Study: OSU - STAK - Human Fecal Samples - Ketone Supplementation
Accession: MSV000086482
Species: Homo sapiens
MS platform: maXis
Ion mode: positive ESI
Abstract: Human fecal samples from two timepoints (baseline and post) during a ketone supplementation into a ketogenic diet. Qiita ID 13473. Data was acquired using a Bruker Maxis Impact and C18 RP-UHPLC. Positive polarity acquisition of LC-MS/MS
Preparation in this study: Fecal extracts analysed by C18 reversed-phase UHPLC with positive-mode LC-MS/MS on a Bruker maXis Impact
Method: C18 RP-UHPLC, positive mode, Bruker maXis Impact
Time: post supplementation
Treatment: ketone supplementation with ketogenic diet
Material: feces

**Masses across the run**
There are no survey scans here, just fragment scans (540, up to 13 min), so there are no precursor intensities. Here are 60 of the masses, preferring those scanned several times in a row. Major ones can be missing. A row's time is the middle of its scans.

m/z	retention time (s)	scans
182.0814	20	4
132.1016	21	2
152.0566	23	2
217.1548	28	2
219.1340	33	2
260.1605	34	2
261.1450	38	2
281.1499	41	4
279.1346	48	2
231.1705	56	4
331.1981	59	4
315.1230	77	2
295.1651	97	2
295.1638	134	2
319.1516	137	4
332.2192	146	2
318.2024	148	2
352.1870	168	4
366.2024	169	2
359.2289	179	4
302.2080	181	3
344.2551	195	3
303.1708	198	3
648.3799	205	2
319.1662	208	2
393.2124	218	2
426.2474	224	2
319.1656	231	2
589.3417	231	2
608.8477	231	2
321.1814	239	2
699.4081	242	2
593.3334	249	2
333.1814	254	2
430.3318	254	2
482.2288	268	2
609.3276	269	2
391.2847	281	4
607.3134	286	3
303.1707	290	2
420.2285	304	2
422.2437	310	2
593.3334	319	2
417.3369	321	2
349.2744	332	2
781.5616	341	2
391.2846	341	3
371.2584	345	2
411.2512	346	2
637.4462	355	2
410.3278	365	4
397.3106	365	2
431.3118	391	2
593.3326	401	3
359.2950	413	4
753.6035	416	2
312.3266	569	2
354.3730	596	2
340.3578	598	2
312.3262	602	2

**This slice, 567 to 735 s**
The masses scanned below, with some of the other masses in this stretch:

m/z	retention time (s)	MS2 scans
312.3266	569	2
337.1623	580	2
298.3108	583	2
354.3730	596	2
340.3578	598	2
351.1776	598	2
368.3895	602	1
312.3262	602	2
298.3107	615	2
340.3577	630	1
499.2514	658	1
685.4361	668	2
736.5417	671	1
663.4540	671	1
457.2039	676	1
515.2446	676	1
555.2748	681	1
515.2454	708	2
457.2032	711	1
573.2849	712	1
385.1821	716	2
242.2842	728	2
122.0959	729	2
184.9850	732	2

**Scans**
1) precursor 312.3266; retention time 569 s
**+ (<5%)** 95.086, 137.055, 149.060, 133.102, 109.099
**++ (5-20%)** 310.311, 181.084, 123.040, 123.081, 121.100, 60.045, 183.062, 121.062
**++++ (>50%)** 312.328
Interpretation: Fragments with one fitting formula: 95.086 C7H11+, 60.045 C2H6NO+. No formula scored well. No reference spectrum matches.

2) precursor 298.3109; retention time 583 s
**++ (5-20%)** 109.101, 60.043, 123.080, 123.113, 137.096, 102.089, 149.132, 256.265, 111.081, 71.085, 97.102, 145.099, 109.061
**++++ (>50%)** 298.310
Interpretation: Tentative composition C19H40NO+.

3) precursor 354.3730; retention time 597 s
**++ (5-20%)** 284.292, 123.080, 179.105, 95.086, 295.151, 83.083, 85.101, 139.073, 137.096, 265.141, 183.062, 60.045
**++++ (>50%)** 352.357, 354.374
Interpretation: Composition C23H48NO+; not identified further. This scan alone may not settle the call.

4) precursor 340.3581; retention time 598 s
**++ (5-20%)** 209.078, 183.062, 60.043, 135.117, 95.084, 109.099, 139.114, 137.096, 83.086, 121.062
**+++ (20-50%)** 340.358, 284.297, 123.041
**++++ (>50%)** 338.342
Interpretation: Tentative composition C22H46NO+. This scan alone may not settle the call.

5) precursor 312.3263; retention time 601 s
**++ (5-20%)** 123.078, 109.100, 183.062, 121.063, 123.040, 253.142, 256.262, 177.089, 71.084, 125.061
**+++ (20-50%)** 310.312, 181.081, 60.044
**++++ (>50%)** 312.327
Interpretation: Tentative composition C20H42NO+. This scan alone may not settle the call.

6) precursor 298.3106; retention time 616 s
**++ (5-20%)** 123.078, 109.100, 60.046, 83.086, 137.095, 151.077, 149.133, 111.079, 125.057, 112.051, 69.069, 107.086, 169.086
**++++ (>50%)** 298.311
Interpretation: Tentative composition C19H40NO+.

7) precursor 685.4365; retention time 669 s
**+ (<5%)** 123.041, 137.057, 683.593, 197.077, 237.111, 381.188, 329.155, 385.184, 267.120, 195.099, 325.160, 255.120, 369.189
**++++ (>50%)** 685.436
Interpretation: Composition C42H63NaO4P+; not identified further. This ion alone may not settle the call.

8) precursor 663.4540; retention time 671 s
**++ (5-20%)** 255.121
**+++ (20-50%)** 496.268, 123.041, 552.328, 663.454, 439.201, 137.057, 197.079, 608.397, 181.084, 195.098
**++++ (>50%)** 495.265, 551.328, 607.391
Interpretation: [M+H]+ of C42H63O4P; a weak lead is Tris(2,4-di-tert-butylphenyl)phosphate, CC(C)(C)c1ccc(OP(=O)(Oc2ccc(C(C)(C)C)cc2C(C)(C)C)Oc2ccc(C(C)(C)C)cc2C(C)(C)C)c(C(C)(C)C)c1 or something close to it.
Fragment ions: 663.454 C42H64O4P+ precursor; 607.391 C38H56O4P+ loss of C4H8; 551.328 C34H48O4P+; 495.265 C30H40O4P+; 439.201 C26H32O4P+
Candidates for C42H63O4P [M+H]+, with the chance of each: Tris(2,4-di-tert-butylphenyl)phosphate, CC(C)(C)c1ccc(OP(=O)(Oc2ccc(C(C)(C)C)cc2C(C)(C)C)Oc2ccc(C(C)(C)C)cc2C(C)(C)C)c(C(C)(C)C)c1 (0.45); tris(2,6-ditert-butylphenyl) phosphate, CC(C)(C)c1cccc(C(C)(C)C)c1OP(=O)(Oc1c(C(C)(C)C)cccc1C(C)(C)C)Oc1c(C(C)(C)C)cccc1C(C)(C)C (0.04); tris(2,5-ditert-butylphenyl) phosphate, CC(C)(C)c1ccc(C(C)(C)C)c(OP(=O)(Oc2cc(C(C)(C)C)ccc2C(C)(C)C)Oc2cc(C(C)(C)C)ccc2C(C)(C)C)c1 (0.03); not listed (0.48)

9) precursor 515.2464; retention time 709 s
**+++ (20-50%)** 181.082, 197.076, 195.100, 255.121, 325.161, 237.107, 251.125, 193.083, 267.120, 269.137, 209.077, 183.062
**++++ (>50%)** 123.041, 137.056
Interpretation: Tentative composition C21H35N6O9+. The call may need more than this one scan.
Fragment ions: 267.120 C10H15N6O3+; 251.125 C10H15N6O2+; 237.107 C8H17N2O6+; 209.077 C6H13N2O6+; 197.076 C5H13N2O6+; 195.100 C9H13N3O2+•; 193.083 C7H9N6O+; 181.082 C5H13N2O5+

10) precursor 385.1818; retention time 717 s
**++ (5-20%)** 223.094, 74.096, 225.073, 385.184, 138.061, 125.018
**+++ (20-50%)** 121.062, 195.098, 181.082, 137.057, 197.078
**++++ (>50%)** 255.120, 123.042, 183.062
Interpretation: Tentative composition C17H30NaO8+.
Fragment ions: 385.184 C17H30NaO8+ precursor; 255.120 C11H20NaO5+; 225.073 C9H14NaO5+; 223.094 C10H16NaO4+; 197.078 C8H14NaO4+; 195.098 C9H16NaO3+; 183.062 C7H12NaO4+; 181.082 C8H14NaO3+; 137.057 C6H10NaO2+; 123.042 C5H8NaO2+; 121.062 C6H10NaO+

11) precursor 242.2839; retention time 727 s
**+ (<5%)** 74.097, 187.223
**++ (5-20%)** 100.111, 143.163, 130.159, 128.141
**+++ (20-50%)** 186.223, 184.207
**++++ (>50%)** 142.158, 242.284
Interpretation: Composition C16H36N+; not identified further. This scan alone may not settle the call.
Fragment ions: 242.284 C16H36N+ precursor; 184.207 C12H26N+ loss of C4H10; 142.158 C9H20N+; 130.159 C8H20N+; 100.111 C6H14N+; 74.097 C4H12N+

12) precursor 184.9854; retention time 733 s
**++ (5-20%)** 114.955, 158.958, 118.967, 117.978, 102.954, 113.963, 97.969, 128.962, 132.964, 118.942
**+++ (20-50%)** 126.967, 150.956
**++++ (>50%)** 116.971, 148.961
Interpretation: Likely inorganic or metal-containing ion.

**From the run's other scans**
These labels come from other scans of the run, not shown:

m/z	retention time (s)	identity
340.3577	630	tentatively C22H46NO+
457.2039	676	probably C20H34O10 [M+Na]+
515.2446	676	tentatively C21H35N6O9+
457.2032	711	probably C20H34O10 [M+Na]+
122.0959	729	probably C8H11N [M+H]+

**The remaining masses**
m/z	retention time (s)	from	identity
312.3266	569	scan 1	unassigned
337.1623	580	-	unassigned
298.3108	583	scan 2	tentatively C19H40NO+
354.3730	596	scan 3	probably C23H48NO+
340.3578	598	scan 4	tentatively C22H46NO+
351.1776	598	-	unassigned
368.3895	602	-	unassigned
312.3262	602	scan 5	tentatively C20H42NO+
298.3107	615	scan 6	tentatively C19H40NO+
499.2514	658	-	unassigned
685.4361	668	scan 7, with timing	probably [M+Na]+ of the molecule that gives 663.4540 (tentatively Tris(2,4-di-tert-butylphenyl)phosphate or an isomer), usually a lab contaminant
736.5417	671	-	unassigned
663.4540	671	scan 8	tentatively Tris(2,4-di-tert-butylphenyl)phosphate or an isomer, C42H63O4P [M+H]+, usually a lab contaminant
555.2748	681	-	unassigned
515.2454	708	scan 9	tentatively C21H35N6O9+
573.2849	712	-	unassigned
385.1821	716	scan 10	tentatively C17H30NaO8+
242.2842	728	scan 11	probably C16H36N+
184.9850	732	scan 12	probably an inorganic or metal-containing ion

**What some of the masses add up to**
- At 671 s, 2 masses probably come from one molecule, tentatively Tris(2,4-di-tert-butylphenyl)phosphate or an isomer (C42H63O4P), usually a lab contaminant: 663.4540 [M+H]+ and 685.4361 [M+Na]+.